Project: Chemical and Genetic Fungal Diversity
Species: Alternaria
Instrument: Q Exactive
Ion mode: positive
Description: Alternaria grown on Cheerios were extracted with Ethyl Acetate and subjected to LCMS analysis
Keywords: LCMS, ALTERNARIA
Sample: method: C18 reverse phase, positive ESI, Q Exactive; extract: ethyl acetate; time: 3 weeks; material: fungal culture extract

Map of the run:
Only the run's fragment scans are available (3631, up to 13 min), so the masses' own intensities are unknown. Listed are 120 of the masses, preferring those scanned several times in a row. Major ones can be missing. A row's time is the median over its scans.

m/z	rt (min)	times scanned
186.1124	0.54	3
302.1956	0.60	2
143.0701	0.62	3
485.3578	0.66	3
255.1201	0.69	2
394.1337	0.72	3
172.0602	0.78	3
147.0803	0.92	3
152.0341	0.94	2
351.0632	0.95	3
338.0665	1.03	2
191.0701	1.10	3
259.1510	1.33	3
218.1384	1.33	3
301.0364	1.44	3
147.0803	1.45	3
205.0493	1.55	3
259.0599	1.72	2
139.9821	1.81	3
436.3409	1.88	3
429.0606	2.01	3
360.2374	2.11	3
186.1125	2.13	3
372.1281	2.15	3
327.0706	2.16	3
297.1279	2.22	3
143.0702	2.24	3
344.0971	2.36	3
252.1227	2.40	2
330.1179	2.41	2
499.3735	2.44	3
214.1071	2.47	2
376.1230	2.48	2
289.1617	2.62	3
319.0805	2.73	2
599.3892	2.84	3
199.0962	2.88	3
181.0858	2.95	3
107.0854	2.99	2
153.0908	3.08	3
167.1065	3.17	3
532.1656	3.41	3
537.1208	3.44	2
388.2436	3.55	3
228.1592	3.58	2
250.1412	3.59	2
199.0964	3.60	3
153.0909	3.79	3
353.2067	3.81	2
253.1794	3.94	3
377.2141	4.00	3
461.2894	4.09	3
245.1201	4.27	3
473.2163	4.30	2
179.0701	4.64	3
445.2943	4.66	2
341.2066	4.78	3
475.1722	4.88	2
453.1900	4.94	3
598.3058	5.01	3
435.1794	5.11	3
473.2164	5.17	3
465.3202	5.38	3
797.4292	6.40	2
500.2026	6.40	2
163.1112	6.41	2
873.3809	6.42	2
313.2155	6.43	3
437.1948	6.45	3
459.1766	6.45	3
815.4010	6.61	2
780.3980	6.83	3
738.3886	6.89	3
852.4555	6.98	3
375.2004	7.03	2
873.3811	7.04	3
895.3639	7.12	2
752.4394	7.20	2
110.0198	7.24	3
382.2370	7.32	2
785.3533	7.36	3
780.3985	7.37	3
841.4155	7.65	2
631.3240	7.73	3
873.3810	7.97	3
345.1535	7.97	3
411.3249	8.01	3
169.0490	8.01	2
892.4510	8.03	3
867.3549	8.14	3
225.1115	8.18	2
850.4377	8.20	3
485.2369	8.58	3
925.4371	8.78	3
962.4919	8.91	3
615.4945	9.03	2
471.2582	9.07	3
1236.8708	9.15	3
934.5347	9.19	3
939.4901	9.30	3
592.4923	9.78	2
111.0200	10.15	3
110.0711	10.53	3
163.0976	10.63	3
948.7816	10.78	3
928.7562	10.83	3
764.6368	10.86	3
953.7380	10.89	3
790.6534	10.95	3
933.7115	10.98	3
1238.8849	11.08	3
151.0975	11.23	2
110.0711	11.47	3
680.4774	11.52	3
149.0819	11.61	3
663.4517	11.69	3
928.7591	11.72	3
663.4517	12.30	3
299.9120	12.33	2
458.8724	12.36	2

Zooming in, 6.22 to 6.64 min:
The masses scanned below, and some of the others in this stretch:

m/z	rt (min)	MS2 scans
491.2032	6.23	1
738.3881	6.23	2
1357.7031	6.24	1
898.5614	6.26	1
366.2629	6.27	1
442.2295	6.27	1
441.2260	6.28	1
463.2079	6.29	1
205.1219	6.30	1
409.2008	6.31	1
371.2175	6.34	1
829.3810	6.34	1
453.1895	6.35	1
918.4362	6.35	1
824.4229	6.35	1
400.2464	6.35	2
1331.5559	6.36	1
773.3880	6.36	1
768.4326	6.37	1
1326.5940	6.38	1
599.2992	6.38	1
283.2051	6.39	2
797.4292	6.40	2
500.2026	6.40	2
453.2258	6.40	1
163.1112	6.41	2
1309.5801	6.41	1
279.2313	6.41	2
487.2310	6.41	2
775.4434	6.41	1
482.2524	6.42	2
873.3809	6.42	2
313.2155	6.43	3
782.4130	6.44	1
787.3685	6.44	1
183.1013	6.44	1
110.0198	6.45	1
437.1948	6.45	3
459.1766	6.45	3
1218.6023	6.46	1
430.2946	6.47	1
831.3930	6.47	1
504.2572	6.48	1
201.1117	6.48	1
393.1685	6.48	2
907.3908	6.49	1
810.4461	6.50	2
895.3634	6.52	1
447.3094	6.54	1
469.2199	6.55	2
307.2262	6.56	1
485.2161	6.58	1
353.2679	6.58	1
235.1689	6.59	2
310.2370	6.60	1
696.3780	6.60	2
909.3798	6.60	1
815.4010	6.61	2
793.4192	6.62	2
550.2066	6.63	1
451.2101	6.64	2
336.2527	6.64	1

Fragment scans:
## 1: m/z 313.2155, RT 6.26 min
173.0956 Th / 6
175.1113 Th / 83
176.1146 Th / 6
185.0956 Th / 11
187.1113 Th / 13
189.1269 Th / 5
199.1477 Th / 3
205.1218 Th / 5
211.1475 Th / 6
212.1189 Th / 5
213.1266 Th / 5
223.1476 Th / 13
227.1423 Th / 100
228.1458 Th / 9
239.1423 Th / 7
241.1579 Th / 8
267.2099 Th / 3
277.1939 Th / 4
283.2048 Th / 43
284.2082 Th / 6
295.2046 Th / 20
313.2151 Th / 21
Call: The ion is C21H29O2+.
Assigned peaks: 173.0956: C12H13O+ | 175.1113: C12H15O+ | 185.0956: C13H13O+ | 187.1113: C13H15O+ | 189.1269: C13H17O+ | 205.1218: C13H17O2+ | 211.1475: C16H19+ | 213.1266: C15H17O+ | 223.1476: C17H19+ (C4H10O2 lost) | 227.1423: C16H19O+ (C5H10O lost) | 239.1423: C17H19O+ (C4H10O lost) | 241.1579: C17H21O+ (C4H8O lost) | 283.2048: C20H27O+ (CH2O lost) | 295.2046: C21H27O+ (H2O lost) | 313.2151: C21H29O2+ precursor

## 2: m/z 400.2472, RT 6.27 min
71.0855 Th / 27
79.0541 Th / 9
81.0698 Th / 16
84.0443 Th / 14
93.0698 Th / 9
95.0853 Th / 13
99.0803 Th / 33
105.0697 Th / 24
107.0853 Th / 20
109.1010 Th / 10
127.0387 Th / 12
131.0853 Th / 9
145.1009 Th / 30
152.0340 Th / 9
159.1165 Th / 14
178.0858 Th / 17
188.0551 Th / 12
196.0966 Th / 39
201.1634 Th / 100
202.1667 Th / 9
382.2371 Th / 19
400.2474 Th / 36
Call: [M+H]+ of C24H33NO4. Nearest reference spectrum Altersetin, CC=CC=CC1C=CC2CC(C)CCC2C1(C)C(O)=C1C(=O)C(C(C)O)N=C1O; the fit is partial, so an isomer is as likely. The isomer CC=CC=CC1C=CC2CC(C)CCC2C1(C)C(=O)c1c(O)[nH]c(C(C)O)c1O fits about as well.
Assigned peaks: 79.0541: C6H7+ | 81.0698: C6H9+ | 84.0443: C4H6NO+ | 93.0698: C7H9+ | 95.0853: C7H11+ | 105.0697: C8H9+ | 107.0853: C8H11+ | 109.1010: C8H13+ | 131.0853: C10H11+ | 145.1009: C11H13+ | 152.0340: C7H6NO3+ | 159.1165: C12H15+ | 178.0858: C10H12NO2+ | 196.0966: C10H14NO3+ | 201.1634: C15H21+ | 382.2371: C24H32NO3+ (H2O lost) | 400.2474: C24H34NO4+ precursor

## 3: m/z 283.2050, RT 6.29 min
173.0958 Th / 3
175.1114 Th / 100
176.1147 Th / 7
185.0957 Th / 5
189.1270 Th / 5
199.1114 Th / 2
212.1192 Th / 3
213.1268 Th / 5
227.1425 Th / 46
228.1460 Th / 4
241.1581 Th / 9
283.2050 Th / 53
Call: The ion is C20H27O+.
Assigned peaks: 175.1114: C12H15O+ | 185.0957: C13H13O+ (C7H14 lost) | 189.1270: C13H17O+ (C7H10 lost) | 213.1268: C15H17O+ (C5H10 lost) | 227.1425: C16H19O+ (C4H8 lost) | 241.1581: C17H21O+ (C3H6 lost) | 283.2050: C20H27O+ precursor

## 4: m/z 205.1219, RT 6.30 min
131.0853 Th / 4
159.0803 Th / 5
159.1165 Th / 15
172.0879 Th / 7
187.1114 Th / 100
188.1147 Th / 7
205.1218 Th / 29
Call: C13H17O2+; most likely C13H16O2 as [M+H]+. No structure assigned.
Assigned peaks: 159.0803: C11H11O+ (C2H6O lost) | 159.1165: C12H15+ (CH2O2 lost) | 187.1114: C13H15O+ (H2O lost) | 205.1218: C13H17O2+ precursor

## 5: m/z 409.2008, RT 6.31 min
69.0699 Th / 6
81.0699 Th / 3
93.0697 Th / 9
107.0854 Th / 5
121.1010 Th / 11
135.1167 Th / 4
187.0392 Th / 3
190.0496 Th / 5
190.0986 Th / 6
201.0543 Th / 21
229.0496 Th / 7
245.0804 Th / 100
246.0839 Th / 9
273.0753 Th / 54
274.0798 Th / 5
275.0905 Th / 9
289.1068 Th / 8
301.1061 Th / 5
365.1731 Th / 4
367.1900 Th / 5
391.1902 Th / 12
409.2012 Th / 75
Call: Tentative composition C25H29O5+.
Assigned peaks: 69.0699: C5H9+ | 93.0697: C7H9+ | 107.0854: C8H11+ | 121.1010: C9H13+ | 201.0543: C12H9O3+ | 229.0496: C13H9O4+ | 245.0804: C14H13O4+ | 273.0753: C15H13O5+ | 275.0905: C15H15O5+ | 289.1068: C16H17O5+ | 301.1061: C17H17O5+ | 367.1900: C23H27O4+ (C2H2O lost) | 391.1902: C25H27O4+ (H2O lost) | 409.2012: C25H29O5+ precursor

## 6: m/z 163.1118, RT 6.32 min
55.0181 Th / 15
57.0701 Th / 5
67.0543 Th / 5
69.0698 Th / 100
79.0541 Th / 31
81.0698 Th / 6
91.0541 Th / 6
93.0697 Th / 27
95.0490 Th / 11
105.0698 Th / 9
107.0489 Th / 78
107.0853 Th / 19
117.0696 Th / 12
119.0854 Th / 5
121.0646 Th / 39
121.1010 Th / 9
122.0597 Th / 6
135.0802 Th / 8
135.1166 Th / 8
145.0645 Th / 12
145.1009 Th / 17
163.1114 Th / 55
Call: The ion is C11H15O+.
Assigned peaks: 55.0181: C3H3O+ | 57.0701: C4H9+ | 67.0543: C5H7+ (C6H8O lost) | 69.0698: C5H9+ (C6H6O lost) | 79.0541: C6H7+ (C5H8O lost) | 81.0698: C6H9+ (C5H6O lost) | 91.0541: C7H7+ (C4H8O lost) | 93.0697: C7H9+ (C4H6O lost) | 95.0490: C6H7O+ (C5H8 lost) | 105.0698: C8H9+ (C3H6O lost) | 107.0489: C7H7O+ (C4H8 lost) | 107.0853: C8H11+ (C3H4O lost) | 117.0696: C9H9+ (C2H6O lost) | 119.0854: C9H11+ (C2H4O lost) | 121.0646: C8H9O+ (C3H6 lost) | 121.1010: C9H13+ (C2H2O lost) | 135.0802: C9H11O+ (C2H4 lost) | 135.1166: C10H15+ (CO lost) | 145.1009: C11H13+ (H2O lost) | 163.1114: C11H15O+ precursor

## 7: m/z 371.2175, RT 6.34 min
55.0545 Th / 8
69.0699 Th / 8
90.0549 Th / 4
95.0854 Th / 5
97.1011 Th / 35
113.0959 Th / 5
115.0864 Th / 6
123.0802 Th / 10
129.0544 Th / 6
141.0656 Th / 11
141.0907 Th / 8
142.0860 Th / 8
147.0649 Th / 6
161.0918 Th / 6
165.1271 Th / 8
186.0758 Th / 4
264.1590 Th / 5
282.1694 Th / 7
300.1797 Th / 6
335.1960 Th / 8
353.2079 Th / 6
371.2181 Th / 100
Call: Formula only (level 4): ion C18H31N2O6+; adduct uncertain.
Assigned peaks: 55.0545: C4H7+ | 69.0699: C5H9+ | 90.0549: C3H8NO2+ | 95.0854: C7H11+ | 97.1011: C7H13+ | 113.0959: C7H13O+ | 115.0864: C5H11N2O+ | 123.0802: C8H11O+ | 129.0544: C6H9O3+ | 141.0656: C6H9N2O2+ | 141.0907: C8H13O2+ | 142.0860: C7H12NO2+ | 147.0649: C6H11O4+ | 161.0918: C6H13N2O3+ | 165.1271: C11H17O+ | 186.0758: C8H12NO4+ | 264.1590: C15H22NO3+ | 282.1694: C15H24NO4+ (C3H7NO2 lost) | 300.1797: C15H26NO5+ (C3H5NO lost) | 335.1960: C18H27N2O4+ (2 H2O lost) | 371.2181: C18H31N2O6+ precursor

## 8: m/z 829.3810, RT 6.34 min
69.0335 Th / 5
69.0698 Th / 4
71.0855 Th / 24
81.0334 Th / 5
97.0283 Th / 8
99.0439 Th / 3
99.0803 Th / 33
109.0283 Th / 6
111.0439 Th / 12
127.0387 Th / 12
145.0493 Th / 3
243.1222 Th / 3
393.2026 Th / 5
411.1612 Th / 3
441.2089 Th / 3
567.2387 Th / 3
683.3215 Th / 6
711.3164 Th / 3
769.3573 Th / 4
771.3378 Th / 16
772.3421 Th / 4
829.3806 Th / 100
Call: Precursor loses C6H10O4 to 683.3215. Small ions: 145.0493 C6H9O4+, 127.0387 C6H7O3+, 111.0439 C6H7O2+, 109.0283 C6H5O2+, 99.0803 C6H11O+, 99.0439 C5H7O2+, 97.0283 C5H5O2+, 81.0334 C5H5O+, 71.0855 C5H11+, 69.0698 C5H9+, 69.0335 C4H5O+. No confident formula. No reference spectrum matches.

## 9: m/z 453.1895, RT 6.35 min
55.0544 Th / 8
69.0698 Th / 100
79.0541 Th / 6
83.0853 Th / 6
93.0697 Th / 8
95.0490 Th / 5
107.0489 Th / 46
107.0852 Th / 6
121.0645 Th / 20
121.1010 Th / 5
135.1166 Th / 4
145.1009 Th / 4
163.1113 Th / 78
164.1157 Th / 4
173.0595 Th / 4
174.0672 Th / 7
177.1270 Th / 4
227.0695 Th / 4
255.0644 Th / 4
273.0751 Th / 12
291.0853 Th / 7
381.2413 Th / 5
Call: C26H29O7+; most likely C26H28O7 as [M+H]+. No structure assigned.
Assigned peaks: 55.0544: C4H7+ | 69.0698: C5H9+ | 79.0541: C6H7+ | 83.0853: C6H11+ | 93.0697: C7H9+ | 95.0490: C6H7O+ | 107.0489: C7H7O+ | 107.0852: C8H11+ | 121.0645: C8H9O+ | 121.1010: C9H13+ | 135.1166: C10H15+ | 163.1113: C11H15O+ | 177.1270: C12H17O+ | 273.0751: C15H13O5+ | 291.0853: C15H15O6+
Chance of each structure for C26H28O7 [M+H]+: Bulgarialactone b, CCC(C)C=CC=CC=CC(=O)C=C(O)C1=C2C=C3CC(CO)OC=C3C(=O)C2(C)OC1=O (44%) | something else (56%)

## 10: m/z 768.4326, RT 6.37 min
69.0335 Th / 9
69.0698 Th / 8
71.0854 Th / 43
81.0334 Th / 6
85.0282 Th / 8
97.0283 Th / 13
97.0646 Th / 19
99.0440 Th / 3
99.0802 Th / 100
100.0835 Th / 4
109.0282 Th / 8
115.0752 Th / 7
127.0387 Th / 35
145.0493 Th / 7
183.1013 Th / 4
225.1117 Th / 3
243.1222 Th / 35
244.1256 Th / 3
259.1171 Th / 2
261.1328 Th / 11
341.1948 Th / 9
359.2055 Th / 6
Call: Tentative composition C36H66NO16+.
Assigned peaks: 69.0335: C4H5O+ | 69.0698: C5H9+ | 71.0854: C5H11+ | 81.0334: C5H5O+ | 85.0282: C4H5O2+ | 97.0283: C5H5O2+ | 97.0646: C6H9O+ | 99.0802: C6H11O+ | 109.0282: C6H5O2+ | 115.0752: C6H11O2+ | 127.0387: C6H7O3+ | 145.0493: C6H9O4+ | 243.1222: C12H19O5+ | 261.1328: C12H21O6+ | 341.1948: C18H29O6+ | 359.2055: C18H31O7+

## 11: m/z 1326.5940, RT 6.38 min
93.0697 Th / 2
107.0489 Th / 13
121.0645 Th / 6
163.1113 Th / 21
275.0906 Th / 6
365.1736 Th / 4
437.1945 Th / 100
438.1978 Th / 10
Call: Small ions: 163.1113 C11H15O+, 121.0645 C8H9O+, 107.0489 C7H7O+. No confident formula. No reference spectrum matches.

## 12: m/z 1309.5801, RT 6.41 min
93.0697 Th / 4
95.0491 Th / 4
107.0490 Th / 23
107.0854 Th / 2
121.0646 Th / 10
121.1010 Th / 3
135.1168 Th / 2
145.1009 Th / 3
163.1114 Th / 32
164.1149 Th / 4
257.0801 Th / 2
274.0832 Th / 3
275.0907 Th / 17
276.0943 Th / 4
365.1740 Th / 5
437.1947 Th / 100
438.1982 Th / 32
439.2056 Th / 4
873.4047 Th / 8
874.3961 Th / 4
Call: Small ions: 163.1114 C11H15O+, 121.0646 C8H9O+, 107.0490 C7H7O+. No confident formula. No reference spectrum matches.

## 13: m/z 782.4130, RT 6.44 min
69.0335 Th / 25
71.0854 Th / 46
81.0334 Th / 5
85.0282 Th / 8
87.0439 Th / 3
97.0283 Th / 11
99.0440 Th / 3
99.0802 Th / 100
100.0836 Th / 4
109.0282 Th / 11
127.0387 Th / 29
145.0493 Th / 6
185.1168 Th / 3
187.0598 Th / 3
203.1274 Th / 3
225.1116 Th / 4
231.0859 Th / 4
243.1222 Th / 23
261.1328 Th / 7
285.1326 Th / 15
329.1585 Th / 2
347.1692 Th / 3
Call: Tentative composition C36H64NO17+.
Assigned peaks: 69.0335: C4H5O+ | 71.0854: C5H11+ | 81.0334: C5H5O+ | 85.0282: C4H5O2+ | 97.0283: C5H5O2+ | 99.0802: C6H11O+ | 109.0282: C6H5O2+ | 127.0387: C6H7O3+ | 145.0493: C6H9O4+ | 243.1222: C12H19O5+ | 261.1328: C12H21O6+ | 285.1326: C14H21O6+

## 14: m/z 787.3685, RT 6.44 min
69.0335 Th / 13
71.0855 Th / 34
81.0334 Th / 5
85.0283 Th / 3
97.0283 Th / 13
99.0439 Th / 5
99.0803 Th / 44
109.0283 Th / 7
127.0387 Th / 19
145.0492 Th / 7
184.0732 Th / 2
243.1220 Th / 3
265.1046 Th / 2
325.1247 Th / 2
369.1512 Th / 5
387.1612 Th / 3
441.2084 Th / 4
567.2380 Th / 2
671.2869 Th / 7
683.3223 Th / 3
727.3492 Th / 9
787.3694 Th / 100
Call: C36H60NaO17+; most likely C36H60O17 as [M+Na]+. No structure assigned.
Assigned peaks: 69.0335: C4H5O+ | 71.0855: C5H11+ | 81.0334: C5H5O+ | 85.0283: C4H5O2+ | 97.0283: C5H5O2+ | 99.0439: C5H7O2+ | 99.0803: C6H11O+ | 109.0283: C6H5O2+ | 127.0387: C6H7O3+ | 145.0492: C6H9O4+ | 243.1220: C12H19O5+ | 265.1046: C12H18NaO5+ | 325.1247: C14H22NaO7+ | 369.1512: C16H26NaO8+ | 387.1612: C16H28NaO9+ | 441.2084: C20H34NaO9+ | 671.2869: C30H48NaO15+ | 683.3223: C32H52NaO14+ | 727.3492: C34H56NaO15+ (C2H4O2 lost) | 787.3694: C36H60NaO17+ precursor

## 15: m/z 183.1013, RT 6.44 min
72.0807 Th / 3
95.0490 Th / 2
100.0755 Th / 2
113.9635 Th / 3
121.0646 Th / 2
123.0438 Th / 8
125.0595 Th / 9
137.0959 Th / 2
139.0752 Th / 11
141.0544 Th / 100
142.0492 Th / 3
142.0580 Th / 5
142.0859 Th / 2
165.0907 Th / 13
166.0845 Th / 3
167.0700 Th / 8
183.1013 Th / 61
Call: The ion is C10H15O3+.
Assigned peaks: 123.0438: C7H7O2+ (C3H8O lost) | 125.0595: C7H9O2+ (C3H6O lost) | 139.0752: C8H11O2+ (C2H4O lost) | 141.0544: C7H9O3+ (C3H6 lost) | 165.0907: C10H13O2+ (H2O lost) | 167.0700: C9H11O3+ (CH4 lost) | 183.1013: C10H15O3+ precursor

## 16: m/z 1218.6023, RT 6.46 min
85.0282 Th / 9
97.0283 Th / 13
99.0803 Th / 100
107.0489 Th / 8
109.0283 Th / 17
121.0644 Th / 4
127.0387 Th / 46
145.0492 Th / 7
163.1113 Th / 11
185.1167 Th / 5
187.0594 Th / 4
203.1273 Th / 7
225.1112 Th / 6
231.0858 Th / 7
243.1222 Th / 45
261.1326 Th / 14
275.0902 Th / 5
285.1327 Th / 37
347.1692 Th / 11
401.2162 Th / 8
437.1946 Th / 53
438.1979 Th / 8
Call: Small ions: 163.1113 C11H15O+, 145.0492 C6H9O4+, 127.0387 C6H7O3+, 109.0283 C6H5O2+, 107.0489 C7H7O+, 99.0803 C6H11O+, 97.0283 C5H5O2+, 85.0282 C4H5O2+. No confident formula. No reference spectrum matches.

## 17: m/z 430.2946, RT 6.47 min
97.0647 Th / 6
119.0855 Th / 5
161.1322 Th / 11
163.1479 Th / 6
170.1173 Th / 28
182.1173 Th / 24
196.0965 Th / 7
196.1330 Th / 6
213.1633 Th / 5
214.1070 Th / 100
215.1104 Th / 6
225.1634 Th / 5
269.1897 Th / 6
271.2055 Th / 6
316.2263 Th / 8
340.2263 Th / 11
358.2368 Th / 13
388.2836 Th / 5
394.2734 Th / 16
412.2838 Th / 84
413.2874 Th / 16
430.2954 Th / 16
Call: Level 2: C26H39NO4 | [M+H]+ | C1(C)(C2C=CC3CC(C)CC(C)C3C2C(=O)c2c(O)c(C(C)CC)n(C)c2O)OC1C No standard was run, so an isomer is possible.
Assigned peaks: 97.0647: C6H9O+ | 119.0855: C9H11+ | 161.1322: C12H17+ | 163.1479: C12H19+ | 170.1173: C9H16NO2+ (piece *c1c(O)c(C(C)CC)n(C)c1O) | 182.1173: C10H16NO2+ | 196.0965: C10H14NO3+ (piece *C(=O)c1c(O)c(C(C)CC)n(C)c1O) | 196.1330: C11H18NO2+ | 213.1633: C16H21+ | 214.1070: C10H16NO4+ | 225.1634: C17H21+ | 316.2263: C20H30NO2+ | 340.2263: C22H30NO2+ (C4H10O2 lost) | 358.2368: C22H32NO3+ (piece *C1C=CC2CC(C)CC(C)C2C1C(=O)c1c(O)c(C(C)CC)n(C)c1O) | 388.2836: C24H38NO3+ (C2H2O lost) | 394.2734: C26H36NO2+ (2 H2O lost) | 412.2838: C26H38NO3+ (H2O lost) | 430.2954: C26H40NO4+ precursor

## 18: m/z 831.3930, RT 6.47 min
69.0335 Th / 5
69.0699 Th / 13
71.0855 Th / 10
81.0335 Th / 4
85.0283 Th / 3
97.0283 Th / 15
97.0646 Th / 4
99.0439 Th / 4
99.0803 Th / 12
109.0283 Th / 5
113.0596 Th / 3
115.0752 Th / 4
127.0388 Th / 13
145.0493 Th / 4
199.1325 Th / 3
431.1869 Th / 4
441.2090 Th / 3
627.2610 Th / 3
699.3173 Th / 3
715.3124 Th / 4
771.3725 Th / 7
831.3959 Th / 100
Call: Precursor loses C2H4O2 to 771.3725. Small ions: 145.0493 C6H9O4+, 127.0388 C6H7O3+, 115.0752 C6H11O2+, 113.0596 C6H9O2+, 109.0283 C6H5O2+, 99.0803 C6H11O+, 99.0439 C5H7O2+, 97.0646 C6H9O+, 97.0283 C5H5O2+, 85.0283 C4H5O2+, 81.0335 C5H5O+, 71.0855 C5H11+, 69.0699 C5H9+, 69.0335 C4H5O+. No confident formula. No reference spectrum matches.

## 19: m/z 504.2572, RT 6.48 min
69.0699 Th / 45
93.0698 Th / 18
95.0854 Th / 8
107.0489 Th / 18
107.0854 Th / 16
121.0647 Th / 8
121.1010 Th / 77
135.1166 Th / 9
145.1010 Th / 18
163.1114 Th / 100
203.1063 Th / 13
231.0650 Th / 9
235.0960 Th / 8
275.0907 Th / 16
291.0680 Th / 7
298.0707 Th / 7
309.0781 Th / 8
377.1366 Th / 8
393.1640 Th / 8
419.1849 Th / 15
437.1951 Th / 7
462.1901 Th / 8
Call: Small ions: 163.1114 C11H15O+, 145.1010 C11H13+, 135.1166 C10H15+, 121.1010 C9H13+, 121.0647 C8H9O+, 107.0854 C8H11+, 107.0489 C7H7O+, 95.0854 C7H11+, 93.0698 C7H9+, 69.0699 C5H9+. Formula candidates: C27H38NO8+ 0.21. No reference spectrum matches.

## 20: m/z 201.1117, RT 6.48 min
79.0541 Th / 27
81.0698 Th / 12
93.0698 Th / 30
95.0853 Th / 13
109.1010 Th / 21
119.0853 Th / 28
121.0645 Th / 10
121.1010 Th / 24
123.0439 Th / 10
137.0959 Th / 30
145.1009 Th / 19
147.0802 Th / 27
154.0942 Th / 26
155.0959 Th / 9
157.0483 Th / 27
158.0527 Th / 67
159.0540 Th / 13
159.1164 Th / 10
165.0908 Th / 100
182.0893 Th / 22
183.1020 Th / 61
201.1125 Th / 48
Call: C10H17O4+; most likely C10H16O4 as [M+H]+. No structure assigned.
Assigned peaks: 79.0541: C6H7+ | 81.0698: C6H9+ | 93.0698: C7H9+ | 95.0853: C7H11+ | 109.1010: C8H13+ (C2H4O4 lost) | 119.0853: C9H11+ | 121.0645: C8H9O+ | 121.1010: C9H13+ (CH4O4 lost) | 123.0439: C7H7O2+ | 137.0959: C9H13O+ (CH2O2 + H2O lost) | 147.0802: C10H11O+ (3 H2O lost) | 157.0483: C7H9O4+ (C3H8 lost) | 165.0908: C10H13O2+ (2 H2O lost) | 183.1020: C10H15O3+ (H2O lost) | 201.1125: C10H17O4+ precursor

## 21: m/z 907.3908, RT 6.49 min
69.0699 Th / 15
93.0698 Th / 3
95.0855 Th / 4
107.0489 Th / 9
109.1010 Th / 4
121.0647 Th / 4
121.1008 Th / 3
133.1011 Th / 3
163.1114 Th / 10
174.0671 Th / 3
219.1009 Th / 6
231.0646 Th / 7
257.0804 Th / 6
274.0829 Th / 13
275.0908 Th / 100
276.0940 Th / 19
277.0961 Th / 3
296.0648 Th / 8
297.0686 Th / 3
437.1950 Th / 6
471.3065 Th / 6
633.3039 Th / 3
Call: Small ions: 163.1114 C11H15O+, 107.0489 C7H7O+, 69.0699 C5H9+. No confident formula. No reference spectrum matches.

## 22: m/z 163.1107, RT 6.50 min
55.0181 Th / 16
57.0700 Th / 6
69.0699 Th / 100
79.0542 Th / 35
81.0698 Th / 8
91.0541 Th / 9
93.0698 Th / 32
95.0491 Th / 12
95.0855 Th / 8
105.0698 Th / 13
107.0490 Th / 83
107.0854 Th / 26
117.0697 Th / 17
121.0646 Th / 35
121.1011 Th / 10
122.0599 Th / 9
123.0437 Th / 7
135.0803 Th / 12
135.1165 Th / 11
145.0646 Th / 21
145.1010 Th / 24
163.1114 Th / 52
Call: The ion is C11H15O+.
Assigned peaks: 55.0181: C3H3O+ | 57.0700: C4H9+ | 69.0699: C5H9+ (C6H6O lost) | 79.0542: C6H7+ (C5H8O lost) | 81.0698: C6H9+ (C5H6O lost) | 91.0541: C7H7+ (C4H8O lost) | 93.0698: C7H9+ (C4H6O lost) | 95.0491: C6H7O+ (C5H8 lost) | 95.0855: C7H11+ (C4H4O lost) | 105.0698: C8H9+ (C3H6O lost) | 107.0490: C7H7O+ (C4H8 lost) | 107.0854: C8H11+ (C3H4O lost) | 117.0697: C9H9+ (C2H6O lost) | 121.0646: C8H9O+ (C3H6 lost) | 121.1011: C9H13+ (C2H2O lost) | 135.0803: C9H11O+ (C2H4 lost) | 135.1165: C10H15+ (CO lost) | 145.1010: C11H13+ (H2O lost) | 163.1114: C11H15O+ precursor

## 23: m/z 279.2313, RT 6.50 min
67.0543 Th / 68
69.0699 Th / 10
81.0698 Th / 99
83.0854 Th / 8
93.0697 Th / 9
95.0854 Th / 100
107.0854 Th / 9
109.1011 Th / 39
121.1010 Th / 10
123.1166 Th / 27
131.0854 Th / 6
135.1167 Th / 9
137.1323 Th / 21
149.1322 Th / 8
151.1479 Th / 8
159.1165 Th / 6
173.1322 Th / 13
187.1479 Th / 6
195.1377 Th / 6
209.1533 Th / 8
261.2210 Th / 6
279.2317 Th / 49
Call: The ion is C18H31O2+. Class: Fatty Acyls.
Assigned peaks: 67.0543: C5H7+ | 69.0699: C5H9+ | 81.0698: C6H9+ | 83.0854: C6H11+ | 93.0697: C7H9+ | 95.0854: C7H11+ | 107.0854: C8H11+ | 109.1011: C8H13+ | 121.1010: C9H13+ | 123.1166: C9H15+ | 131.0854: C10H11+ | 135.1167: C10H15+ | 137.1323: C10H17+ | 149.1322: C11H17+ | 151.1479: C11H19+ | 195.1377: C12H19O2+ (C6H12 lost) | 209.1533: C13H21O2+ (C5H10 lost) | 261.2210: C18H29O+ (H2O lost) | 279.2317: C18H31O2+ precursor

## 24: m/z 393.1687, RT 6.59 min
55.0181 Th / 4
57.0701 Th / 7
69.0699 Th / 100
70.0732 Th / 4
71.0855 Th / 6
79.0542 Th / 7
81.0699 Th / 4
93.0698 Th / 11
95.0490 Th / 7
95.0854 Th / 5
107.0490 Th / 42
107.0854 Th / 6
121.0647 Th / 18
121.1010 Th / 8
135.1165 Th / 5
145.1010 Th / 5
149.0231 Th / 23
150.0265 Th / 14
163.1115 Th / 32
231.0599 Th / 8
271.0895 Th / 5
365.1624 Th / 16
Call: The ion is C24H25O5+.
Assigned peaks: 55.0181: C3H3O+ | 57.0701: C4H9+ | 69.0699: C5H9+ | 71.0855: C5H11+ | 79.0542: C6H7+ | 81.0699: C6H9+ | 93.0698: C7H9+ | 95.0490: C6H7O+ | 95.0854: C7H11+ | 107.0490: C7H7O+ | 107.0854: C8H11+ | 121.0647: C8H9O+ | 121.1010: C9H13+ | 135.1165: C10H15+ | 145.1010: C11H13+ | 149.0231: C8H5O3+ | 163.1115: C11H15O+

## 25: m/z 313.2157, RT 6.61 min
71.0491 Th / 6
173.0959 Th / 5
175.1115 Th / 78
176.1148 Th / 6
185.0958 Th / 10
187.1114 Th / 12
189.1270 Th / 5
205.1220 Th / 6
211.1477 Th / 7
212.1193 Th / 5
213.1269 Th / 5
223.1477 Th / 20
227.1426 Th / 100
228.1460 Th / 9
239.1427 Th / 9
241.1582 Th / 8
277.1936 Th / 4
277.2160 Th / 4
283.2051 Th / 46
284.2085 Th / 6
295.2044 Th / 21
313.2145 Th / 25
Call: The ion is C21H29O2+.
Assigned peaks: 71.0491: C4H7O+ | 173.0959: C12H13O+ | 175.1115: C12H15O+ | 185.0958: C13H13O+ | 187.1114: C13H15O+ | 189.1270: C13H17O+ | 205.1220: C13H17O2+ | 211.1477: C16H19+ | 213.1269: C15H17O+ | 223.1477: C17H19+ (C4H10O2 lost) | 227.1426: C16H19O+ (C5H10O lost) | 239.1427: C17H19O+ (C4H10O lost) | 241.1582: C17H21O+ (C4H8O lost) | 277.1936: C21H25+ (2 H2O lost) | 283.2051: C20H27O+ (CH2O lost) | 295.2044: C21H27O+ (H2O lost) | 313.2145: C21H29O2+ precursor

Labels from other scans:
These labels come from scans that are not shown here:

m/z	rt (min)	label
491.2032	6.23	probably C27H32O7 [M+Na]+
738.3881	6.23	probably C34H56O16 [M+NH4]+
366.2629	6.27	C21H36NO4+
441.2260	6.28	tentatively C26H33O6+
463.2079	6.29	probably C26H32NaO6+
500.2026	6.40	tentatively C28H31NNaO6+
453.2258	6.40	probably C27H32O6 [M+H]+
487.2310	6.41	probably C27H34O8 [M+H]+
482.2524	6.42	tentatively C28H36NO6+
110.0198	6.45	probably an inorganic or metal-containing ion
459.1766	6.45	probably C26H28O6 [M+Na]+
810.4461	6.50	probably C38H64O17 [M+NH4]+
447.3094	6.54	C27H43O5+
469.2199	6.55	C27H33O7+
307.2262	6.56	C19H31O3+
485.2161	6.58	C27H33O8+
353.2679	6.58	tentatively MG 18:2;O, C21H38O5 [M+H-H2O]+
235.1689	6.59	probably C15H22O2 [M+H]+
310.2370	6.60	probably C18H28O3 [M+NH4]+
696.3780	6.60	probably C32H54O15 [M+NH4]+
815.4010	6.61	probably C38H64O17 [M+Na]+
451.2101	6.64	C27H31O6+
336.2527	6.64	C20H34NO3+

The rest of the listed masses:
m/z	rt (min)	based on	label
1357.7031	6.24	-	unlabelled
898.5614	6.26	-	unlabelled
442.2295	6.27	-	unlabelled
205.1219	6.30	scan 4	probably C13H16O2 [M+H]+
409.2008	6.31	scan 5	tentatively C25H29O5+
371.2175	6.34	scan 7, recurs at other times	C18H31N2O6+ (perhaps background, or a peak's tail)
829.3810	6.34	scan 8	unlabelled
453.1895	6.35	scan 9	probably C26H28O7 [M+H]+
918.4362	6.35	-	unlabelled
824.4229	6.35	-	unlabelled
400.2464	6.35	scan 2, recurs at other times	tentatively Altersetin or an isomer, C24H33NO4 [M+H]+ (perhaps background, or a peak's tail)
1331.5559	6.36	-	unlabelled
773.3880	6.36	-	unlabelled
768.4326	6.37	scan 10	tentatively C36H66NO16+
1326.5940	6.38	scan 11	unlabelled
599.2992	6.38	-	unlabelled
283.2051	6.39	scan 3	C20H27O+
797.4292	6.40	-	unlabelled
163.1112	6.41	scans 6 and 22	C11H15O+
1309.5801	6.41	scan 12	unlabelled
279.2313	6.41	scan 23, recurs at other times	C18H31O2+ (perhaps background, or a peak's tail)
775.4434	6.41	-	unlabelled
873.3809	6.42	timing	probably [2M+H]+ of the molecule that gives 459.1766 (C26H28O6)
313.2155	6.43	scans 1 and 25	C21H29O2+
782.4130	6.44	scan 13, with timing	probably [M+NH4]+ of the molecule that gives 787.3685 (C36H60O17)
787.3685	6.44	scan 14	probably C36H60O17 [M+Na]+
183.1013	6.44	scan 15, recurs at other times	C10H15O3+ (perhaps background, or a peak's tail)
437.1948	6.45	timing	probably [M+H]+ of the molecule that gives 459.1766 (C26H28O6)
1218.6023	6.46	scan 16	unlabelled
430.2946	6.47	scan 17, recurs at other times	putatively CCC(C)c1c(O)c(C(=O)C2C3C(C)CC(C)CC3C=CC2C2(C)OC2C)c(O)n1C, C26H39NO4 [M+H]+ (perhaps background, or a peak's tail)
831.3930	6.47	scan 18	unlabelled
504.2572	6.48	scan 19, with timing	probably [M+NH4]+ of the molecule that gives 487.2310 (C27H34O8)
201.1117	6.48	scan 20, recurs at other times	probably C10H16O4 [M+H]+ (perhaps background, or a peak's tail)
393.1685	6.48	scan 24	C24H25O5+
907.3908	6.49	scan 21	unlabelled
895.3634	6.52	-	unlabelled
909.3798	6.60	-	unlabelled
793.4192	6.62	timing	probably [M+H]+ of the molecule that gives 815.4010 (C38H64O17)
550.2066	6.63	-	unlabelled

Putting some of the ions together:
- At 6.41 min, 2 masses probably come from one molecule, C27H34O8: 487.2310 [M+H]+ and 504.2572 [M+NH4]+.
- At 6.44 min, 2 masses probably come from one molecule, C36H60O17: 787.3685 [M+Na]+ and 782.4130 [M+NH4]+.
- At 6.45 min, 3 masses probably come from one molecule, C26H28O6: 459.1766 [M+Na]+, 437.1948 [M+H]+ and 873.3809 [2M+H]+.
- At 6.61 min, 2 masses probably come from one molecule, C38H64O17: 815.4010 [M+Na]+ and 793.4192 [M+H]+.